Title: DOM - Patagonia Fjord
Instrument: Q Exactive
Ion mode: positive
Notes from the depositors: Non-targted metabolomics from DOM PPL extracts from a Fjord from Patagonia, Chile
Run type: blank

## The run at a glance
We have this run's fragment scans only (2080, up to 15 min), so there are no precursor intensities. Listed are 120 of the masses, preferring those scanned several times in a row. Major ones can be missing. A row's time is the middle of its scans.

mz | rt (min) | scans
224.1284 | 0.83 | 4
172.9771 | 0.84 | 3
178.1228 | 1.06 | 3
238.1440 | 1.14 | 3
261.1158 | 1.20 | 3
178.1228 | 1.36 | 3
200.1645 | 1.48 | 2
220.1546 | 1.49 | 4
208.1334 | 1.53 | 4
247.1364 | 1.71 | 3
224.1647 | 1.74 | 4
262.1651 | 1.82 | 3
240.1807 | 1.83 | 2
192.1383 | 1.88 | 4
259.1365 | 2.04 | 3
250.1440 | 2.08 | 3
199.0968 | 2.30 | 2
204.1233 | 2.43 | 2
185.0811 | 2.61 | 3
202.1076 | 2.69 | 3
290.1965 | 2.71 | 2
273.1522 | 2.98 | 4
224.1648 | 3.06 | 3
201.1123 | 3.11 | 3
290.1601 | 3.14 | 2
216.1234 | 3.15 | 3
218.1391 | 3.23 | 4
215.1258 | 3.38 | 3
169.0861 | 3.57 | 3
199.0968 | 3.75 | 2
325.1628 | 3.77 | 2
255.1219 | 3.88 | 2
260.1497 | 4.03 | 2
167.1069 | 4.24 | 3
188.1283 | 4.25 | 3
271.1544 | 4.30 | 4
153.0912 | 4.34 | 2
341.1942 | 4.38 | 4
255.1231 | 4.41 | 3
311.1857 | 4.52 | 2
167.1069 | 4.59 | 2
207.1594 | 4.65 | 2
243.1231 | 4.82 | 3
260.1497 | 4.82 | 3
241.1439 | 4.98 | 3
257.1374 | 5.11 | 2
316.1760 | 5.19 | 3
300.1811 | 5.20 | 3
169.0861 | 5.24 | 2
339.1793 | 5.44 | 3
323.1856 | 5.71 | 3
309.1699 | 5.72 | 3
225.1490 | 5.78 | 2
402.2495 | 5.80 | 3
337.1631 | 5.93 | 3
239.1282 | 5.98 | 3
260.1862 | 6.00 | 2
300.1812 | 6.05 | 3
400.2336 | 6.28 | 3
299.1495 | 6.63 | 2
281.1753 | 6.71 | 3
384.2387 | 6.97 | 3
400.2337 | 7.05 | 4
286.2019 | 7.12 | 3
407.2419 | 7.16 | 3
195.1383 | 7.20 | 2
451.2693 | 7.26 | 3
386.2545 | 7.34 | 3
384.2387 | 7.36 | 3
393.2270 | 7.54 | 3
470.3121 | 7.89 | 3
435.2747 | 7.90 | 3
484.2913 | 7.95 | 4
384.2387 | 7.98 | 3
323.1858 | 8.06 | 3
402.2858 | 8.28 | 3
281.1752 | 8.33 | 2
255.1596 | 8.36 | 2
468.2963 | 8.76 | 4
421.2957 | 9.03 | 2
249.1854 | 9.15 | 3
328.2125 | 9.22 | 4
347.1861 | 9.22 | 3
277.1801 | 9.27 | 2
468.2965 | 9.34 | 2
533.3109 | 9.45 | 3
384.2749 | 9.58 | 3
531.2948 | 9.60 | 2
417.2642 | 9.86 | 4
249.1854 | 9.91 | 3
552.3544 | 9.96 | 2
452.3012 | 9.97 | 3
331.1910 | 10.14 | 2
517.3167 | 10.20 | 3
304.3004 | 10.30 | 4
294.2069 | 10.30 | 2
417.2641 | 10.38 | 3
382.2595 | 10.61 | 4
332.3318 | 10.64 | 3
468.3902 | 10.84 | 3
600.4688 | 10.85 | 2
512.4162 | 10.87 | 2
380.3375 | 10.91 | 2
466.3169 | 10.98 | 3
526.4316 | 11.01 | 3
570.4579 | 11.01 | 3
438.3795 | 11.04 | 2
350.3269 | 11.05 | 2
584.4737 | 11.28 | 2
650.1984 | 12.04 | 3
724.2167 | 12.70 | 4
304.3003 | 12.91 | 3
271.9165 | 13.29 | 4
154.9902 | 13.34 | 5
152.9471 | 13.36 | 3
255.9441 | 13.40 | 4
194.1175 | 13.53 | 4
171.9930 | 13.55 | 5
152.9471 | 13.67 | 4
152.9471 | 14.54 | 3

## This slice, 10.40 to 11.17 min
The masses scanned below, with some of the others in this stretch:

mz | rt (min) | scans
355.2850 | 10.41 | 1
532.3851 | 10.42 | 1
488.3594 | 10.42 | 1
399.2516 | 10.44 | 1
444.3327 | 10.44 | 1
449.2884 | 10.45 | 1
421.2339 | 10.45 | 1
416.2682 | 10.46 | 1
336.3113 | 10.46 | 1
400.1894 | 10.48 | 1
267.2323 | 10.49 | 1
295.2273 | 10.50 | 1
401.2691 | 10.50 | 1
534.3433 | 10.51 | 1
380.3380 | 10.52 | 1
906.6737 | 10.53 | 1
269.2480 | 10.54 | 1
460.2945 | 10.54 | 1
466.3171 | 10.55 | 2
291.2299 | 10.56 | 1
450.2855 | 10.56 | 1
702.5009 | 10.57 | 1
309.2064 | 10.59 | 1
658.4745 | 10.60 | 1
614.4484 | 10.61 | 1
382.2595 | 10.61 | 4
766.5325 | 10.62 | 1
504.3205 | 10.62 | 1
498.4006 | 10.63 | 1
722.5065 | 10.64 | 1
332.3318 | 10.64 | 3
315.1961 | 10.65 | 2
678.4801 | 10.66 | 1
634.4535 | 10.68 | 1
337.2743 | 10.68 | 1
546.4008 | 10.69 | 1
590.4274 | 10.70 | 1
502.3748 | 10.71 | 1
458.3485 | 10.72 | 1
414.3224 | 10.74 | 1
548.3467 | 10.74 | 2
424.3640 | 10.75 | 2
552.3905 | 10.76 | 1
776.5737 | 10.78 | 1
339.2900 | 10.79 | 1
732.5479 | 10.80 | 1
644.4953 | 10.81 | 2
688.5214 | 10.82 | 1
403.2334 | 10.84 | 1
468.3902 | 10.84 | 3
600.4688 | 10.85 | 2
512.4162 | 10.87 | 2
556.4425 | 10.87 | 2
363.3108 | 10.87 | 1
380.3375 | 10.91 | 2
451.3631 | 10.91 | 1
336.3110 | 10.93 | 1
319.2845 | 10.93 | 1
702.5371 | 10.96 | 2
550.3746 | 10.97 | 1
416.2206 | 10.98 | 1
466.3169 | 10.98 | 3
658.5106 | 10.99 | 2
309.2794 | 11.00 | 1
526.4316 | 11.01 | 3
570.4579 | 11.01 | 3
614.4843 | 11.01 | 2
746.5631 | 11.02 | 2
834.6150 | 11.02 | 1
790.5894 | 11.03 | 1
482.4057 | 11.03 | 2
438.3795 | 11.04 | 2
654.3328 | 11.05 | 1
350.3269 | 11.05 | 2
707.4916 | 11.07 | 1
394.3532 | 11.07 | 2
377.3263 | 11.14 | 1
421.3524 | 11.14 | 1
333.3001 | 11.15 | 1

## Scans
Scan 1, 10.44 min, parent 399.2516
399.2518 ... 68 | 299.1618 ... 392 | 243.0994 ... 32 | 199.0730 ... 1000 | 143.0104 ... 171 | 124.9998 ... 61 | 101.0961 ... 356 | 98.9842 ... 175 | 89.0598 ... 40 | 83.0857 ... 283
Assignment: Tri(butoxyethyl)phosphate, C18H39O7P, [M+H]+, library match (level 2). SMILES CCCCOCCOP(=O)(OCCOCCCC)OCCOCCCC.
Annotated peaks:
m/z 399.2518 C18H40O7P+ (precursor)
m/z 299.1618 C12H28O6P+ (*OP(=O)(OCCOCCCC)OCCOCCCC)
m/z 243.0994 C8H20O6P+
m/z 199.0730 C6H16O5P+
m/z 143.0104 C2H8O5P+
m/z 124.9998 C2H6O4P+
m/z 101.0961 C6H13O+ (*CCOCCCC)
m/z 98.9842 H4O4P+
m/z 83.0857 C6H11+

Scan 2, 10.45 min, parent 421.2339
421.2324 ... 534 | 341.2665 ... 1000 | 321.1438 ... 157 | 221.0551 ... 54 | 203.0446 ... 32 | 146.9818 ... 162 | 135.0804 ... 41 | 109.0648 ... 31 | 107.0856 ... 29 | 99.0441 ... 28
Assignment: Comes out with scan 1, and together they fit one molecule, C18H39O7P, as [M+H]+ there and [M+Na]+ here. [M+Na]+ of C18H39O7P, probably Tri(butoxyethyl)phosphate, CCCCOCCOP(=O)(OCCOCCCC)OCCOCCCC. (p = 0.84). Likely class: Organic phosphoric acids and derivatives.
Structure candidates for C18H39O7P [M+Na]+, most likely first:
Tri(butoxyethyl)phosphate, CCCCOCCOP(=O)(OCCOCCCC)OCCOCCCC (84%)
something else (16%)
Annotated peaks:
m/z 421.2324 C18H39NaO7P+ (precursor)
m/z 341.2665 C18H38NaO4+
m/z 321.1438 C12H27NaO6P+
m/z 221.0551 C6H15NaO5P+
m/z 146.9818 C2H5NaO4P+

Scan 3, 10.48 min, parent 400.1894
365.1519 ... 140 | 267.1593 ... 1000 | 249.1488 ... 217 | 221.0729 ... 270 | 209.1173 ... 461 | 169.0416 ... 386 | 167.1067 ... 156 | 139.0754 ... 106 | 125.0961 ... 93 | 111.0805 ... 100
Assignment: Mass differences fit H2O + NH3 to 365.1519. Small ions: 167.1067 C10H15O2+, 139.0754 C8H11O2+, 111.0805 C7H11O+. Candidate ion formulas, none certain: C20H31ClNO5+ 0.11.

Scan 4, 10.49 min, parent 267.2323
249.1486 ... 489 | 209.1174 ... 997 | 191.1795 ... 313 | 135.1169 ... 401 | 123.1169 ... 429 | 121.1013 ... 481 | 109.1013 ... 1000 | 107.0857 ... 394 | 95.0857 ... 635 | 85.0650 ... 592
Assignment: Likely formula C17H30O2 ([M+H]+, ion C17H31O2+). (p = 0.74).
Annotated peaks:
m/z 191.1795 C14H23+
m/z 135.1169 C10H15+
m/z 123.1169 C9H15+
m/z 109.1013 C8H13+
m/z 107.0857 C8H11+
m/z 95.0857 C7H11+
m/z 85.0650 C5H9O+

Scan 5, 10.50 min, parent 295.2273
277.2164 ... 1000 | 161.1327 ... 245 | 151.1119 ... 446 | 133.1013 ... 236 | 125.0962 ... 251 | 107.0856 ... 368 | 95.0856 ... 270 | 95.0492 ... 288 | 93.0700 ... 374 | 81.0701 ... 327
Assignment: A weak lead: FA 18:3;O, C18H30O3, [M+H]+. (p = 0.54).
Annotated peaks:
m/z 277.2164 C18H29O2+
m/z 161.1327 C12H17+
m/z 151.1119 C10H15O+
m/z 107.0856 C8H11+
m/z 95.0856 C7H11+
m/z 95.0492 C6H7O+
m/z 93.0700 C7H9+
m/z 81.0701 C6H9+

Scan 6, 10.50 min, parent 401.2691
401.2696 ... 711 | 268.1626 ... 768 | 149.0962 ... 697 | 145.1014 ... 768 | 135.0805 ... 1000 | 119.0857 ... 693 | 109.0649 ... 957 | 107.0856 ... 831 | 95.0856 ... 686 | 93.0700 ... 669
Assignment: Likely formula C25H36O4 ([M+H]+, ion C25H37O4+). (p = 0.80).
Annotated peaks:
m/z 401.2696 C25H37O4+ (precursor)
m/z 119.0857 C9H11+
m/z 109.0649 C7H9O+
m/z 107.0856 C8H11+
m/z 95.0856 C7H11+
m/z 93.0700 C7H9+

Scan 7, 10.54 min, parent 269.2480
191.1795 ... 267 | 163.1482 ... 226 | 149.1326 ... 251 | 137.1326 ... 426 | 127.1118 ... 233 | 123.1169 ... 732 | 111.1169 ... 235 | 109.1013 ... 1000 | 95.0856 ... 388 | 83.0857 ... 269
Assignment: Likely formula C17H32O2 ([M+H]+, ion C17H33O2+). (p = 0.83).
Annotated peaks:
m/z 191.1795 C14H23+
m/z 137.1326 C10H17+
m/z 127.1118 C8H15O+
m/z 123.1169 C9H15+
m/z 111.1169 C8H15+
m/z 109.1013 C8H13+
m/z 95.0856 C7H11+
m/z 83.0857 C6H11+

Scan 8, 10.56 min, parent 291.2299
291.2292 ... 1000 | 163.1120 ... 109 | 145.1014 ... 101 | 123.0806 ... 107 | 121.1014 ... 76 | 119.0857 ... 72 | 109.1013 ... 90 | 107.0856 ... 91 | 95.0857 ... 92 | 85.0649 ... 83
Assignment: Comes out with scan 7, and the two masses fit one molecule, C17H32O2, as [M+H]+ there and [M+Na]+ here. The ion is then C17H32NaO2+.
Annotated peaks:
m/z 291.2292 C17H32NaO2+ (precursor)
m/z 119.0857 C9H11+
m/z 109.1013 C8H13+
m/z 107.0856 C8H11+
m/z 95.0857 C7H11+
m/z 85.0649 C5H9O+

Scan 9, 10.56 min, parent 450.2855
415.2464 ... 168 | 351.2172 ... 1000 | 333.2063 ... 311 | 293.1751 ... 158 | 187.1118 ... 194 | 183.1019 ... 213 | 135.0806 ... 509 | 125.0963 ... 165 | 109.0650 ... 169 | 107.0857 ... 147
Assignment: Likely formula C25H36O6 ([M+NH4]+, ion C25H40NO6+). (p = 0.97).
Annotated peaks:
m/z 351.2172 C20H31O5+
m/z 333.2063 C20H29O4+
m/z 293.1751 C17H25O4+
m/z 187.1118 C13H15O+
m/z 183.1019 C10H15O3+
m/z 109.0650 C7H9O+
m/z 107.0857 C8H11+

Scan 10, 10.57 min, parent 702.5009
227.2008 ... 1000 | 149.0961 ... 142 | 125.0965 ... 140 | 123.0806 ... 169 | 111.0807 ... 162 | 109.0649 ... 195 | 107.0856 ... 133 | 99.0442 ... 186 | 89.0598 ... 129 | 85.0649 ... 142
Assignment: Small ions: 111.0807 C7H11O+, 109.0649 C7H9O+, 107.0856 C8H11+, 99.0442 C5H7O2+, 89.0598 C4H9O2+, 85.0649 C5H9O+. Candidate ion formulas, none certain: C34H72NO13+ 0.30.

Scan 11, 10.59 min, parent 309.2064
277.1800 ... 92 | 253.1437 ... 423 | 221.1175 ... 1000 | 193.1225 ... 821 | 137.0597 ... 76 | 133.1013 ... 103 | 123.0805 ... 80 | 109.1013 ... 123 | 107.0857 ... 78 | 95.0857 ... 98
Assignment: Likely formula C18H28O4 ([M+H]+, ion C18H29O4+). (p = 0.83).
Annotated peaks:
m/z 277.1800 C17H25O3+
m/z 253.1437 C14H21O4+
m/z 221.1175 C13H17O3+
m/z 193.1225 C12H17O2+
m/z 137.0597 C8H9O2+
m/z 109.1013 C8H13+
m/z 107.0857 C8H11+
m/z 95.0857 C7H11+

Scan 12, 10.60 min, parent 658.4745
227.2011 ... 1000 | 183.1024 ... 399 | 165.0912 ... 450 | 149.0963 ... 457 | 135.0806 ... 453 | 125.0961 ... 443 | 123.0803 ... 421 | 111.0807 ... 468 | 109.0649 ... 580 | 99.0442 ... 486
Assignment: Likely formula C32H64O12 ([M+NH4]+, ion C32H68NO12+). A better scan would help confirm this. (p = 0.91).
Structure candidates for C32H64O12 [M+NH4]+, most likely first:
CCCCCCCCCCCC(=O)OCCOCCOCCOCCOCCOCCOCCOCCOCCOCCO (29%)
something else (71%)
Annotated peaks:
m/z 227.2011 C14H27O2+
m/z 183.1024 C10H15O3+
m/z 111.0807 C7H11O+
m/z 109.0649 C7H9O+
m/z 99.0442 C5H7O2+

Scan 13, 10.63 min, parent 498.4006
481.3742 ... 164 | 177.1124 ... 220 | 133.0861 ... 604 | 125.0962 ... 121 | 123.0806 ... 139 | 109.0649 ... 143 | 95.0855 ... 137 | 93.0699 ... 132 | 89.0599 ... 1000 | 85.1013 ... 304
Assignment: [M+NH4]+ of C25H52O8; a weak lead is CCCCCCCCCCCOCCOCCOCCOCCOCCOCCOCCO or something close to it. (p = 0.50).
Structure candidates for C25H52O8 [M+NH4]+, most likely first:
CCCCCCCCCCCOCCOCCOCCOCCOCCOCCOCCO (30%)
something else (70%)
Annotated peaks:
m/z 481.3742 C25H53O8+
m/z 177.1124 C8H17O4+
m/z 109.0649 C7H9O+
m/z 95.0855 C7H11+
m/z 93.0699 C7H9+
m/z 89.0599 C4H9O2+
m/z 85.1013 C6H13+

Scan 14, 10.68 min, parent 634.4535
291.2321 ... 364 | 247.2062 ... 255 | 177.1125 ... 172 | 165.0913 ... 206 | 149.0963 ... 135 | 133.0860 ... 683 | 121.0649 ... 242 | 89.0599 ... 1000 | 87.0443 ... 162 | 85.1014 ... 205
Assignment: C33H60O10, [M+NH4]+: Nonoxynol-9 or an isomer (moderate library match). CCCCCCCCCc1ccc(OCCOCCOCCOCCOCCOCCOCCOCCOCCO)cc1.
Annotated peaks:
m/z 291.2321 C19H31O2+
m/z 247.2062 C17H27O+
m/z 177.1125 C8H17O4+
m/z 121.0649 C8H9O+
m/z 89.0599 C4H9O2+
m/z 87.0443 C4H7O2+
m/z 85.1014 C6H13+

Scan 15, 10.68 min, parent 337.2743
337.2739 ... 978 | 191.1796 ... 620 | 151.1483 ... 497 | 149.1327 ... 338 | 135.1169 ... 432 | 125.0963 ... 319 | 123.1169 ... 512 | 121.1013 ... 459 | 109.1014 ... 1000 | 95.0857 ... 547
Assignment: Ion formula C21H37O3+; adduct and structure open. (p = 0.99).
Annotated peaks:
m/z 337.2739 C21H37O3+ (precursor)
m/z 191.1796 C14H23+
m/z 151.1483 C11H19+
m/z 149.1327 C11H17+
m/z 135.1169 C10H15+
m/z 123.1169 C9H15+
m/z 109.1014 C8H13+
m/z 95.0857 C7H11+

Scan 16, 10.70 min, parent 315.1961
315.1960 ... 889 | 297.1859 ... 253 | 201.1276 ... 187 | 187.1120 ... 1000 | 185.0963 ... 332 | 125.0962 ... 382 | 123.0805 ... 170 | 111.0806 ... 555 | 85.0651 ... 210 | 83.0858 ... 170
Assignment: Ion formula C20H27O3+; adduct and structure open. (p = 1.00).
Annotated peaks:
m/z 315.1960 C20H27O3+ (precursor)
m/z 297.1859 C20H25O2+
m/z 201.1276 C14H17O+
m/z 187.1120 C13H15O+
m/z 185.0963 C13H13O+
m/z 111.0806 C7H11O+
m/z 85.0651 C5H9O+
m/z 83.0858 C6H11+

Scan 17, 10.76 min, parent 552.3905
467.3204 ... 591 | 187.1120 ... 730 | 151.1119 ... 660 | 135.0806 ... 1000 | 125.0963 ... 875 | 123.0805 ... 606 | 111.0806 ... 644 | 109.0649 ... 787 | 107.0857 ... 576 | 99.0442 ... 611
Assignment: Likely formula C31H50O7 ([M+NH4]+, ion C31H54NO7+). (p = 0.96).
Annotated peaks:
m/z 187.1120 C13H15O+
m/z 151.1119 C10H15O+
m/z 111.0806 C7H11O+
m/z 109.0649 C7H9O+
m/z 107.0857 C8H11+
m/z 99.0442 C5H7O2+

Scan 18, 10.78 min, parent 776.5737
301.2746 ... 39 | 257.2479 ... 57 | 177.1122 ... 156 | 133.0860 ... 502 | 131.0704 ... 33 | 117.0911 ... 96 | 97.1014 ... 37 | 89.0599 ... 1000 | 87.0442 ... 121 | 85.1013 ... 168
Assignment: Likely formula C38H78O14 ([M+NH4]+, ion C38H82NO14+). (p = 0.89).
Annotated peaks:
m/z 257.2479 C16H33O2+
m/z 177.1122 C8H17O4+
m/z 117.0911 C6H13O2+
m/z 89.0599 C4H9O2+
m/z 87.0442 C4H7O2+
m/z 85.1013 C6H13+

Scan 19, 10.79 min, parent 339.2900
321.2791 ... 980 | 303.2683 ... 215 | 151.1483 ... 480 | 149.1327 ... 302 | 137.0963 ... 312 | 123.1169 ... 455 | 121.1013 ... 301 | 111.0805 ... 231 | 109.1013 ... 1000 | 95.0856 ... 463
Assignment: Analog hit: FA 18:2 | [M+H]+ | delta +58.0419 | +C3H6O. So [M+H]+ of C21H38O3. The link is tentative.
Annotated peaks:
m/z 321.2791 C21H37O2+
m/z 303.2683 C21H35O+
m/z 151.1483 C11H19+
m/z 149.1327 C11H17+
m/z 137.0963 C9H13O+
m/z 123.1169 C9H15+
m/z 111.0805 C7H11O+
m/z 109.1013 C8H13+
m/z 95.0856 C7H11+

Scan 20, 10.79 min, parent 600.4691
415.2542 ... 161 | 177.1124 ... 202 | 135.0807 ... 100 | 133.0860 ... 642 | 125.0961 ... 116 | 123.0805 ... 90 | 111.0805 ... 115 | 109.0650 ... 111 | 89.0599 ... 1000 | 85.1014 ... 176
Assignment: [M+NH4]+ of C30H62O10; probably Polidocanol, CCCCCCCCCCCCOCCOCCOCCOCCOCCOCCOCCOCCOCCO or a near isomer. (p = 0.87).
Structure candidates for C30H62O10 [M+NH4]+, most likely first:
Polidocanol, CCCCCCCCCCCCOCCOCCOCCOCCOCCOCCOCCOCCOCCO (26%)
something else (74%)
Annotated peaks:
m/z 415.2542 C18H39O10+
m/z 177.1124 C8H17O4+
m/z 111.0805 C7H11O+
m/z 109.0650 C7H9O+
m/z 89.0599 C4H9O2+
m/z 85.1014 C6H13+

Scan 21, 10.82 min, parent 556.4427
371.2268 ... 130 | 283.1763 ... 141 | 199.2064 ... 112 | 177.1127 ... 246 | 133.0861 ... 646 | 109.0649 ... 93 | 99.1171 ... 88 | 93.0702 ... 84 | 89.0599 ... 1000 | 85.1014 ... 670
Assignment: [M+NH4]+ of C28H58O9; a weak lead is Octaethylene glycol monododecyl ether, CCCCCCCCCCCCOCCOCCOCCOCCOCCOCCOCCOCCO or something close to it. (p = 0.52).
Annotated peaks:
m/z 371.2268 C16H35O9+
m/z 283.1763 C12H27O7+
m/z 199.2064 C13H27O+
m/z 177.1127 C8H17O4+
m/z 109.0649 C7H9O+
m/z 99.1171 C7H15+
m/z 93.0702 C7H9+
m/z 89.0599 C4H9O2+
m/z 85.1014 C6H13+

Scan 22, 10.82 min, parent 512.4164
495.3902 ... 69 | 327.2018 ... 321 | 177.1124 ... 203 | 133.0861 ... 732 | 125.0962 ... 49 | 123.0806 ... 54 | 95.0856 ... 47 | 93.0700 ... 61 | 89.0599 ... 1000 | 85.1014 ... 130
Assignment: [M+NH4]+ of C26H54O8; a weak lead is Dodecylheptaglycol, CCCCCCCCCCCCOCCOCCOCCOCCOCCOCCOCCO or something close to it. (p = 0.67).
Annotated peaks:
m/z 495.3902 C26H55O8+
m/z 327.2018 C14H31O8+
m/z 177.1124 C8H17O4+
m/z 95.0856 C7H11+
m/z 93.0700 C7H9+
m/z 89.0599 C4H9O2+
m/z 85.1014 C6H13+

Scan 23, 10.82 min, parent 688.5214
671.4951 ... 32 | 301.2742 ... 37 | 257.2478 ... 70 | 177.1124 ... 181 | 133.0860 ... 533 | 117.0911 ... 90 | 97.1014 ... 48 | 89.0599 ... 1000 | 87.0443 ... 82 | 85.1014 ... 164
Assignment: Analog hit: Polidocanol | CCCCCCCCCCCCOCCOCCOCCOCCOCCOCCOCCOCCOCCO | [M+NH4]+ | delta +88.0524 | +C4H8O2. That gives C34H70O12 ([M+NH4]+). Treat the relationship as a lead only.
Annotated peaks:
m/z 671.4951 C34H71O12+
m/z 301.2742 C18H37O3+
m/z 257.2478 C16H33O2+
m/z 177.1124 C8H17O4+
m/z 117.0911 C6H13O2+
m/z 97.1014 C7H13+
m/z 89.0599 C4H9O2+
m/z 87.0443 C4H7O2+
m/z 85.1014 C6H13+

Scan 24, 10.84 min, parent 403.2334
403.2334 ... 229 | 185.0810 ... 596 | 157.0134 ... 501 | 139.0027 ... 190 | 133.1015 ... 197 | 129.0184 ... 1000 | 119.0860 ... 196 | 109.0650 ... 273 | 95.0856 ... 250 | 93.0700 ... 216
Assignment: Best ion formula, uncertain: C20H35O8+. (p = 0.81).
Annotated peaks:
m/z 403.2334 C20H35O8+ (precursor)
m/z 185.0810 C9H13O4+
m/z 157.0134 C6H5O5+
m/z 129.0184 C5H5O4+
m/z 119.0860 C9H11+
m/z 109.0650 C7H9O+
m/z 95.0856 C7H11+
m/z 93.0700 C7H9+

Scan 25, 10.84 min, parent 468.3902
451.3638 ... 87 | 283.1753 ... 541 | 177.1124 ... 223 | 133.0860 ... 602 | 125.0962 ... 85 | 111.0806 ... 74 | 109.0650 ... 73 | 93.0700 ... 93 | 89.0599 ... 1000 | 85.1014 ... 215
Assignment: Likely formula C24H50O7 ([M+NH4]+, ion C24H54NO7+). (p = 0.79). Likely class: Organooxygen compounds.
Structure candidates for C24H50O7 [M+NH4]+, most likely first:
Hexaethylene glycol monododecyl ether, CCCCCCCCCCCCOCCOCCOCCOCCOCCOCCO (38%)
CCCCCCCCCCC(C)OCCOCCOCCOCCOCCOCCO (in silico) (5%)
something else (57%)
Annotated peaks:
m/z 451.3638 C24H51O7+
m/z 283.1753 C12H27O7+
m/z 111.0806 C7H11O+
m/z 109.0650 C7H9O+
m/z 93.0700 C7H9+
m/z 85.1014 C6H13+

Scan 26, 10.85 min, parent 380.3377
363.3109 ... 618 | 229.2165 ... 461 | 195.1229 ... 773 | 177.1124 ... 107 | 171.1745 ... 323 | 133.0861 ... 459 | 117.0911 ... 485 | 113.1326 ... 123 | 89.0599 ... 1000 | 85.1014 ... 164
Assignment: [M+NH4]+ of C20H42O5; probably 3,6,9,12-Tetraoxatetracosan-1-ol, CCCCCCCCCCCCOCCOCCOCCOCCO or a near isomer. (p = 0.78).
Structure candidates for C20H42O5 [M+NH4]+, most likely first:
3,6,9,12-Tetraoxatetracosan-1-ol, CCCCCCCCCCCCOCCOCCOCCOCCO (42%)
CCCCCCCCOCC(C)OCC(C)OCC(C)OCC(C)O (5%)
something else (53%)
Annotated peaks:
m/z 363.3109 C20H43O5+
m/z 195.1229 C8H19O5+
m/z 171.1745 C11H23O+
m/z 117.0911 C6H13O2+
m/z 113.1326 C8H17+
m/z 85.1014 C6H13+

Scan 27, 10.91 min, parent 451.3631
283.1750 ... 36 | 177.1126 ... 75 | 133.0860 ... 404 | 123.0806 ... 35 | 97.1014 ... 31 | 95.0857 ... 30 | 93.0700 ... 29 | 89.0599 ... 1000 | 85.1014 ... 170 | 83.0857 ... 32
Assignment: Comes out with scan 25, and the two masses fit one molecule, C24H50O7, as [M+NH4]+ there and [M+H]+ here. That would make the ion C24H51O7+.
Annotated peaks:
m/z 85.1014 C6H13+

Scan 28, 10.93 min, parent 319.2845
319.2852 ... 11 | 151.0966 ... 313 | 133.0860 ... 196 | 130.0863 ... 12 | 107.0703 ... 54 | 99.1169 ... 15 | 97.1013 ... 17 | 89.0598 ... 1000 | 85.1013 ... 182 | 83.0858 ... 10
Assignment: Level 2: Triethylene Glycol Monododecyl Ether | C18H38O4 | [M+H]+ | CCCCCCCCCCCCOCCOCCOCCO The spectrum does not place double bonds or branches.
Annotated peaks:
m/z 319.2852 C18H39O4+ (precursor)
m/z 151.0966 C6H15O4+
m/z 107.0703 C4H11O3+
m/z 99.1169 C7H15+
m/z 97.1013 C7H13+
m/z 85.1013 C6H13+

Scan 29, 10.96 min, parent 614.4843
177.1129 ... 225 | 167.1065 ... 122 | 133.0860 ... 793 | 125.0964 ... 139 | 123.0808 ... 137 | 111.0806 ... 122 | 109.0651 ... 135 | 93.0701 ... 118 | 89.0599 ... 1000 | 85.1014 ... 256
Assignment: Best ion formula, uncertain: C31H68NO10+. (p = 0.57).
Structure candidates for C31H64O10 [M+NH4]+, most likely first:
CCCCCCCCCCCCCOCCOCCOCCOCCOCCOCCOCCOCCOCCO (13%)
something else (87%)
Annotated peaks:
m/z 177.1129 C8H17O4+
m/z 167.1065 C10H15O2+
m/z 111.0806 C7H11O+
m/z 109.0651 C7H9O+
m/z 93.0701 C7H9+
m/z 89.0599 C4H9O2+
m/z 85.1014 C6H13+

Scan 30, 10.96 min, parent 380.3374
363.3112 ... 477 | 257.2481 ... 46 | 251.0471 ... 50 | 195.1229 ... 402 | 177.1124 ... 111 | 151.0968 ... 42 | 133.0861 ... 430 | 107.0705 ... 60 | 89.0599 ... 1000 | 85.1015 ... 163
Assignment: [M+NH4]+ of C20H42O5; probably 3,6,9,12-Tetraoxatetracosan-1-ol, CCCCCCCCCCCCOCCOCCOCCOCCO or a near isomer. (p = 0.83). Likely class: Organooxygen compounds.
Annotated peaks:
m/z 363.3112 C20H43O5+
m/z 195.1229 C8H19O5+
m/z 151.0968 C6H15O4+
m/z 107.0705 C4H11O3+
m/z 85.1015 C6H13+

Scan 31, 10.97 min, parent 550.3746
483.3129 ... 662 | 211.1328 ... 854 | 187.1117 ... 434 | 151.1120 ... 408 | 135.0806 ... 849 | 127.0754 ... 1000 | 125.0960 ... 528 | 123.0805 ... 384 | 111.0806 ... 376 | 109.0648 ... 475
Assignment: Likely formula C31H48O7 ([M+NH4]+, ion C31H52NO7+). (p = 0.92).
Annotated peaks:
m/z 211.1328 C12H19O3+
m/z 187.1117 C13H15O+
m/z 151.1120 C10H15O+
m/z 111.0806 C7H11O+
m/z 109.0648 C7H9O+

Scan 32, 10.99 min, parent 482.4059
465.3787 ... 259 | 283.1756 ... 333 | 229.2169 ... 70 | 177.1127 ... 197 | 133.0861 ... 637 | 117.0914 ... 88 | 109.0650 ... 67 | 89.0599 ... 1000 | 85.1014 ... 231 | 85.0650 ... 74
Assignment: Likely formula C25H52O7 ([M+NH4]+, ion C25H56NO7+). (p = 0.94).
Annotated peaks:
m/z 465.3787 C25H53O7+
m/z 283.1756 C12H27O7+
m/z 229.2169 C14H29O2+
m/z 117.0914 C6H13O2+
m/z 109.0650 C7H9O+
m/z 85.1014 C6H13+
m/z 85.0650 C5H9O+

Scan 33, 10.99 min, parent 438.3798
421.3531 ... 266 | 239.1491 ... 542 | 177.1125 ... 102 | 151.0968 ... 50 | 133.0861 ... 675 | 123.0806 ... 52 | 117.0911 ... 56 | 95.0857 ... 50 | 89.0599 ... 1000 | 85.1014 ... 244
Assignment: Likely formula C23H48O6 ([M+NH4]+, ion C23H52NO6+). (p = 0.96).
Annotated peaks:
m/z 421.3531 C23H49O6+
m/z 239.1491 C10H23O6+
m/z 151.0968 C6H15O4+
m/z 117.0911 C6H13O2+
m/z 95.0857 C7H11+
m/z 85.1014 C6H13+

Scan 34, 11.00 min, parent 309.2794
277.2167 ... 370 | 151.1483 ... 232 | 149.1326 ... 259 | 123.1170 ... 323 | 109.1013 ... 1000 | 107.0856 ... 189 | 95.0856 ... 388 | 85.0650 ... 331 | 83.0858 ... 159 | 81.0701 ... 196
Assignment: Likely formula C20H36O2 ([M+H]+, ion C20H37O2+). (p = 0.95).
Annotated peaks:
m/z 151.1483 C11H19+
m/z 149.1326 C11H17+
m/z 123.1170 C9H15+
m/z 109.1013 C8H13+
m/z 107.0856 C8H11+
m/z 95.0856 C7H11+
m/z 85.0650 C5H9O+
m/z 83.0858 C6H11+
m/z 81.0701 C6H9+

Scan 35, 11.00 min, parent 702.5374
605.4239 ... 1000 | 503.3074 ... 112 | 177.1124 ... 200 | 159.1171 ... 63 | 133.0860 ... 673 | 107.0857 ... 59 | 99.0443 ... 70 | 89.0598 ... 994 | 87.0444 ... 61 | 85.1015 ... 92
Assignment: Best ion formula, uncertain: C35H76NO12+. A better scan would help confirm this. (p = 0.72).
Structure candidates for C35H72O12 [M+NH4]+, most likely first:
CCCCCCCCCCCCCOCCOCCOCCOCCOCCOCCOCCOCCOCCOCCOCCO (10%)
CC(C)CCCCCCCCCCOCCOCCOCCOCCOCCOCCOCCOCCOCCOCCOCCO (3%)
something else (87%)
Annotated peaks:
m/z 503.3074 C22H47O12+
m/z 177.1124 C8H17O4+
m/z 159.1171 C12H15+
m/z 107.0857 C8H11+
m/z 99.0443 C5H7O2+
m/z 89.0598 C4H9O2+
m/z 87.0444 C4H7O2+
m/z 85.1015 C6H13+

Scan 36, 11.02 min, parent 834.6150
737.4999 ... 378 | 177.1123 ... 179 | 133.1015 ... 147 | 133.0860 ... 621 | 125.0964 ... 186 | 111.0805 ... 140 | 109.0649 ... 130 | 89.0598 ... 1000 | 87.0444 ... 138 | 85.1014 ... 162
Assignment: Small ions: 111.0805 C7H11O+, 109.0649 C7H9O+, 89.0598 C4H9O2+, 87.0444 C4H7O2+, 85.1014 C6H13+.

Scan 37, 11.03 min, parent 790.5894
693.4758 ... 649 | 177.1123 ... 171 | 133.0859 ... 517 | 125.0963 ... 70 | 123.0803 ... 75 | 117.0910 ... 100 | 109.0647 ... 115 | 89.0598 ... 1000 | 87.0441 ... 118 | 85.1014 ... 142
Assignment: [M+NH4]+ of C39H80O14; a weak lead is CCCCCCCCCCCCCOCCOCCOCCOCCOCCOCCOCCOCCOCCOCCOCCOCCOCCO or something close to it. (p = 0.51). Likely class: Organooxygen compounds.
Structure candidates for C39H80O14 [M+NH4]+, most likely first:
CCCCCCCCCCCCCOCCOCCOCCOCCOCCOCCOCCOCCOCCOCCOCCOCCOCCO (34%)
CC(C)CCCCCCCCCCOCCOCCOCCOCCOCCOCCOCCOCCOCCOCCOCCOCCOCCO (5%)
something else (61%)
Annotated peaks:
m/z 177.1123 C8H17O4+
m/z 117.0910 C6H13O2+
m/z 109.0647 C7H9O+
m/z 89.0598 C4H9O2+
m/z 87.0441 C4H7O2+
m/z 85.1014 C6H13+

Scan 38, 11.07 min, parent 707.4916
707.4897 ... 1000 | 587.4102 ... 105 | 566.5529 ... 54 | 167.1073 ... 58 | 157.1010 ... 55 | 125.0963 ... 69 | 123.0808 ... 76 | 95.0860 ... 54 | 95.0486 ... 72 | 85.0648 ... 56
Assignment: Best ion formula, uncertain: C35H72NaO12+. This ion alone may not settle the call. (p = 0.73).
Annotated peaks:
m/z 707.4897 C35H72NaO12+ (precursor)
m/z 167.1073 C10H15O2+
m/z 157.1010 C12H13+
m/z 95.0860 C7H11+
m/z 95.0486 C6H7O+
m/z 85.0648 C5H9O+

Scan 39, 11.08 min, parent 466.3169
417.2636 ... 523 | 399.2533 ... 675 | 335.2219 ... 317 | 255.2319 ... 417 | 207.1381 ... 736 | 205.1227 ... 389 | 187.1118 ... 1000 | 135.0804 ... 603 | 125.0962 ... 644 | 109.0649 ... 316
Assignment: Likely formula C26H40O6 ([M+NH4]+, ion C26H44NO6+). (p = 0.92).
Annotated peaks:
m/z 417.2636 C25H37O5+
m/z 399.2533 C25H35O4+
m/z 335.2219 C20H31O4+
m/z 255.2319 C16H31O2+
m/z 207.1381 C13H19O2+
m/z 205.1227 C13H17O2+
m/z 187.1118 C13H15O+
m/z 109.0649 C7H9O+

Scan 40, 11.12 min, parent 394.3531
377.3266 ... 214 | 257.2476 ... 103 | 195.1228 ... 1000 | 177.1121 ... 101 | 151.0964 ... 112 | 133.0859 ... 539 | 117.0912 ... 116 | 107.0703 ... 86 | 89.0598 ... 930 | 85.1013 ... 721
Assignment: Likely formula C21H44O5 ([M+NH4]+, ion C21H48NO5+). (p = 0.97).
Structure candidates for C21H44O5 [M+NH4]+, most likely first:
2-[2-[2-(2-tridecoxyethoxy)ethoxy]ethoxy]ethanol, CCCCCCCCCCCCCOCCOCCOCCOCCO (39%)
2-[2-[2-[2-(11-methyldodecoxy)ethoxy]ethoxy]ethoxy]ethanol, CC(C)CCCCCCCCCCOCCOCCOCCOCCO (11%)
CCCCCCCCCC(C)CCOCCOCCOCCOCCO (in silico) (3%)
something else (47%)
Annotated peaks:
m/z 377.3266 C21H45O5+
m/z 195.1228 C8H19O5+
m/z 151.0964 C6H15O4+
m/z 117.0912 C6H13O2+
m/z 107.0703 C4H11O3+
m/z 85.1013 C6H13+

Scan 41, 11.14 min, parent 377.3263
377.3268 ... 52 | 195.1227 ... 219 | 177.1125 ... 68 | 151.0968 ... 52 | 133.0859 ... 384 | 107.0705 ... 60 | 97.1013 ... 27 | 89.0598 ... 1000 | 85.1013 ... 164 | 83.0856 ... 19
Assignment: Appears at about the same time as scan 40, and the two masses fit one molecule, C21H44O5, as [M+NH4]+ there and [M+H]+ here. So this ion is probably C21H45O5+.
Structure candidates for C21H44O5 [M+H]+, most likely first:
2-[2-[2-(2-tridecoxyethoxy)ethoxy]ethoxy]ethanol, CCCCCCCCCCCCCOCCOCCOCCOCCO (43%)
2-[2-[2-[2-(11-methyldodecoxy)ethoxy]ethoxy]ethoxy]ethanol, CC(C)CCCCCCCCCCOCCOCCOCCOCCO (5%)
something else (52%)
Annotated peaks:
m/z 377.3268 C21H45O5+ (precursor)
m/z 195.1227 C8H19O5+
m/z 151.0968 C6H15O4+
m/z 107.0705 C4H11O3+
m/z 85.1013 C6H13+

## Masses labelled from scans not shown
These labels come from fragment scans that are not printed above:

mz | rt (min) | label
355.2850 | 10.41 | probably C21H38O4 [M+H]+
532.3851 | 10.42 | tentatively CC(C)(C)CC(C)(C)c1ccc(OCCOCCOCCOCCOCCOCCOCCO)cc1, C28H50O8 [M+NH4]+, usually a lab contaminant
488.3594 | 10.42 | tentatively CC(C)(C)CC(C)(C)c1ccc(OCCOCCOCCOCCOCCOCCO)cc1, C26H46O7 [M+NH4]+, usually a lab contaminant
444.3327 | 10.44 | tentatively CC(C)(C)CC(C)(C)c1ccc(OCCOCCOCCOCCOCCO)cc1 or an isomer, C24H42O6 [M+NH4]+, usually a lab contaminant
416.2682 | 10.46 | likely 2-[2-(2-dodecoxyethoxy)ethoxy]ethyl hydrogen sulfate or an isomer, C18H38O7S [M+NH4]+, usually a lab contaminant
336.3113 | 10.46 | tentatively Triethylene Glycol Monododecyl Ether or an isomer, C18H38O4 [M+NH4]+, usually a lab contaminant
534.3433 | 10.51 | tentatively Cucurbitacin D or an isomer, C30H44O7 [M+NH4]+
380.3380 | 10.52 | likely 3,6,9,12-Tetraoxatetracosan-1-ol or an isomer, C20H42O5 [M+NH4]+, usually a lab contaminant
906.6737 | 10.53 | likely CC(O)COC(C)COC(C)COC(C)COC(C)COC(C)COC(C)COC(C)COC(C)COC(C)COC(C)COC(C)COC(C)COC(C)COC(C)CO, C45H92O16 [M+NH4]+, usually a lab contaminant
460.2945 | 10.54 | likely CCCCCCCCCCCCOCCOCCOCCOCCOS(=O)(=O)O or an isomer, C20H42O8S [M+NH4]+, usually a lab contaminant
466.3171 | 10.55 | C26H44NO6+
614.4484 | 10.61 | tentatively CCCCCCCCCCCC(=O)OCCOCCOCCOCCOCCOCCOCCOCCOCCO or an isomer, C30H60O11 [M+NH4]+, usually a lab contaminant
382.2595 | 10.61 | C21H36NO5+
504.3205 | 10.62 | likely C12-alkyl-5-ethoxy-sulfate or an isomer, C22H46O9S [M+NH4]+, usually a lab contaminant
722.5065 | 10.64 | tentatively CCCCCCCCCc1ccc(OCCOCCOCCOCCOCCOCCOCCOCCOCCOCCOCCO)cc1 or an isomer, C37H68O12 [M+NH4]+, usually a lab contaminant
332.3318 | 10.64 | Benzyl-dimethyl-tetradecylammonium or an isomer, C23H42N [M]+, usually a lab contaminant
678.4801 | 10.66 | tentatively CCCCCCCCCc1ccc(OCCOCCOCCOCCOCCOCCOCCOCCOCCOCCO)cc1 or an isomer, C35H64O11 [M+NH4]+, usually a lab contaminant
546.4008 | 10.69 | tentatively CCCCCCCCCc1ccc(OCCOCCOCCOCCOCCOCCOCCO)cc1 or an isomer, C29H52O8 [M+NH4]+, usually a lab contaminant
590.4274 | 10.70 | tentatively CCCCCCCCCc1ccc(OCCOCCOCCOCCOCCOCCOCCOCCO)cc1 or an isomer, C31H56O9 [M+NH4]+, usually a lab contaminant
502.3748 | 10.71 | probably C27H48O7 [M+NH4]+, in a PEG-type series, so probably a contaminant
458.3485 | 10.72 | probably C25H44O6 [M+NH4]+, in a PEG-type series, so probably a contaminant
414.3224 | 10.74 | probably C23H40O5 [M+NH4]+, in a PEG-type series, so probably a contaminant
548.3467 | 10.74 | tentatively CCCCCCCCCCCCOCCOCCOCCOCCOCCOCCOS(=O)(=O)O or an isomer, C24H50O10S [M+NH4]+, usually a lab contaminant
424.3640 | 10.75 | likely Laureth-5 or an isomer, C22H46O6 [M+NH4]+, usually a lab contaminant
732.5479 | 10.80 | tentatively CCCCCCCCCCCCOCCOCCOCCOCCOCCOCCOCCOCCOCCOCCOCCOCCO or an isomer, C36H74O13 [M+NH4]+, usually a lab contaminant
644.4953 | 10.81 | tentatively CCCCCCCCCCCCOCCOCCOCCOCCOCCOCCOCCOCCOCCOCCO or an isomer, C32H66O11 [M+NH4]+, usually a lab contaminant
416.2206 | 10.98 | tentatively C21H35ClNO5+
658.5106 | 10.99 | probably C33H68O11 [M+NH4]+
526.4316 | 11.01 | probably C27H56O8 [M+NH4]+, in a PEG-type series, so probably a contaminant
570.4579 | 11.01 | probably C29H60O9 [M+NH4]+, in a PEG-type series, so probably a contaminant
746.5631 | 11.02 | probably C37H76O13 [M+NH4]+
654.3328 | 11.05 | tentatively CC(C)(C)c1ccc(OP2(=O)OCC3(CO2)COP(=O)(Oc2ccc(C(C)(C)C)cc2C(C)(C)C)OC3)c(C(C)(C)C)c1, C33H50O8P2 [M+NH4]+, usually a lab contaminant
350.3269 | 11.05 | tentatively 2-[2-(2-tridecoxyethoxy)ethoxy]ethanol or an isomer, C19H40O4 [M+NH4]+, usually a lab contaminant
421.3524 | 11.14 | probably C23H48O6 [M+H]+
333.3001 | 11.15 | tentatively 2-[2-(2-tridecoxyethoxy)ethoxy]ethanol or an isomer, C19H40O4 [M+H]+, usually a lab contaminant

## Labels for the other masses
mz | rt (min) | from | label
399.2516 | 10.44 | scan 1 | putatively Tri(butoxyethyl)phosphate, C18H39O7P [M+H]+, usually a lab contaminant
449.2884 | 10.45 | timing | probably [M+Na]+ of the molecule that gives 444.3327 (tentatively CC(C)(C)CC(C)(C)c1ccc(OCCOCCOCCOCCOCCO)cc1 or an isomer), usually a lab contaminant
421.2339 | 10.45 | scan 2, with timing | probably [M+Na]+ of the molecule that gives 399.2516 (putatively Tri(butoxyethyl)phosphate), usually a lab contaminant
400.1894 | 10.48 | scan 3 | unknown
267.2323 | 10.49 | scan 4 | probably C17H30O2 [M+H]+
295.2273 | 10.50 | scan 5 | tentatively FA 18:3;O, C18H30O3 [M+H]+
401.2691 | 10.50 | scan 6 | probably C25H36O4 [M+H]+
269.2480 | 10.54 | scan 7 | probably C17H32O2 [M+H]+
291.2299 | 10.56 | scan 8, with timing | probably [M+Na]+ of the molecule that gives 269.2480 (C17H32O2)
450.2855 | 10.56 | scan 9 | probably C25H36O6 [M+NH4]+
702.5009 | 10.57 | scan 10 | unknown
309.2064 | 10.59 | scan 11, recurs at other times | probably C18H28O4 [M+H]+ (perhaps background, or a peak's tail)
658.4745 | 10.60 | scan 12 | probably C32H64O12 [M+NH4]+
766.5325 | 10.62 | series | probably a PEG-type polymer or detergent, one of a series with steps of C2H4O
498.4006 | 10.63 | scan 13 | tentatively CCCCCCCCCCCOCCOCCOCCOCCOCCOCCOCCO or an isomer, C25H52O8 [M+NH4]+, usually a lab contaminant
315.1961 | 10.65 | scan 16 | C20H27O3+
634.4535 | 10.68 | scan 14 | tentatively Nonoxynol-9 or an isomer, C33H60O10 [M+NH4]+, usually a lab contaminant
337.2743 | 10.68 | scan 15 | C21H37O3+
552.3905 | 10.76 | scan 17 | probably C31H50O7 [M+NH4]+
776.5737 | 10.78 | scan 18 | probably C38H78O14 [M+NH4]+, in a PEG-type series, so probably a contaminant
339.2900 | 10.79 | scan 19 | probably C21H38O3 [M+H]+
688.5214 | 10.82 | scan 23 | probably C34H70O12 [M+NH4]+, in a PEG-type series, so probably a contaminant
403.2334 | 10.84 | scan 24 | tentatively C20H35O8+
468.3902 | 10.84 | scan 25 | probably C24H50O7 [M+NH4]+, in a PEG-type series, so probably a contaminant
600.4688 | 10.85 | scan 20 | likely Polidocanol or an isomer, C30H62O10 [M+NH4]+, usually a lab contaminant
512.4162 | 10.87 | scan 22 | tentatively Dodecylheptaglycol or an isomer, C26H54O8 [M+NH4]+, usually a lab contaminant
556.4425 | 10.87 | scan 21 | tentatively Octaethylene glycol monododecyl ether or an isomer, C28H58O9 [M+NH4]+, usually a lab contaminant
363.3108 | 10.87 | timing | probably [M+H]+ of the molecule that gives 380.3375 (likely 3,6,9,12-Tetraoxatetracosan-1-ol or an isomer), usually a lab contaminant
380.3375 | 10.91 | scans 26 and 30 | likely 3,6,9,12-Tetraoxatetracosan-1-ol or an isomer, C20H42O5 [M+NH4]+, usually a lab contaminant
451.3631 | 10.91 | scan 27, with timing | probably [M+H]+ of the molecule that gives 468.3902 (C24H50O7), in a PEG-type series, so probably a contaminant
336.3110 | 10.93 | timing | probably [M+NH4]+ of the molecule that gives 319.2845 (putatively Triethylene Glycol Monododecyl Ether or an isomer), usually a lab contaminant
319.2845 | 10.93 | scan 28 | putatively Triethylene Glycol Monododecyl Ether or an isomer, C18H38O4 [M+H]+, usually a lab contaminant
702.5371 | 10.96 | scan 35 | tentatively C35H76NO12+
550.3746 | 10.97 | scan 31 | probably C31H48O7 [M+NH4]+
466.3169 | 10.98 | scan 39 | probably C26H40O6 [M+NH4]+
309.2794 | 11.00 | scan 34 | probably C20H36O2 [M+H]+
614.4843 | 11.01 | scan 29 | tentatively C31H68NO10+
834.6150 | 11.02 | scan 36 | unknown
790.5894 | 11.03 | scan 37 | tentatively CCCCCCCCCCCCCOCCOCCOCCOCCOCCOCCOCCOCCOCCOCCOCCOCCOCCO or an isomer, C39H80O14 [M+NH4]+, usually a lab contaminant
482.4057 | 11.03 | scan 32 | probably C25H52O7 [M+NH4]+, in a PEG-type series, so probably a contaminant
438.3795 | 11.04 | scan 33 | probably C23H48O6 [M+NH4]+, in a PEG-type series, so probably a contaminant
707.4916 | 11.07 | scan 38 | tentatively C35H72NaO12+
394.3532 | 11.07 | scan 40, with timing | probably [M+NH4]+ of the molecule that gives 377.3263 (C21H44O5)
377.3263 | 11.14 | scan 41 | probably C21H44O5 [M+H]+

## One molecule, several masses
- At 10.44 min, 2 masses probably come from one molecule, putatively Tri(butoxyethyl)phosphate (C18H39O7P), usually a lab contaminant: 399.2516 [M+H]+ and 421.2339 [M+Na]+.
- At 10.44 min, 2 masses probably come from one molecule, tentatively CC(C)(C)CC(C)(C)c1ccc(OCCOCCOCCOCCOCCO)cc1 or an isomer (C24H42O6), usually a lab contaminant: 444.3327 [M+NH4]+ and 449.2884 [M+Na]+.
- At 10.54 min, 2 masses probably come from one molecule, C17H32O2: 269.2480 [M+H]+ and 291.2299 [M+Na]+.
- At 10.84 min, 2 masses probably come from one molecule, C24H50O7, in a PEG-type series, so probably a contaminant: 468.3902 [M+NH4]+ and 451.3631 [M+H]+.
- At 10.91 min, 2 masses probably come from one molecule, likely 3,6,9,12-Tetraoxatetracosan-1-ol or an isomer (C20H42O5), usually a lab contaminant: 380.3375 [M+NH4]+ and 363.3108 [M+H]+.
- At 10.93 min, 2 masses probably come from one molecule, putatively Triethylene Glycol Monododecyl Ether or an isomer (C18H38O4), usually a lab contaminant: 319.2845 [M+H]+ and 336.3110 [M+NH4]+.
- At 11.14 min, 2 masses probably come from one molecule, C21H44O5: 377.3263 [M+H]+ and 394.3532 [M+NH4]+.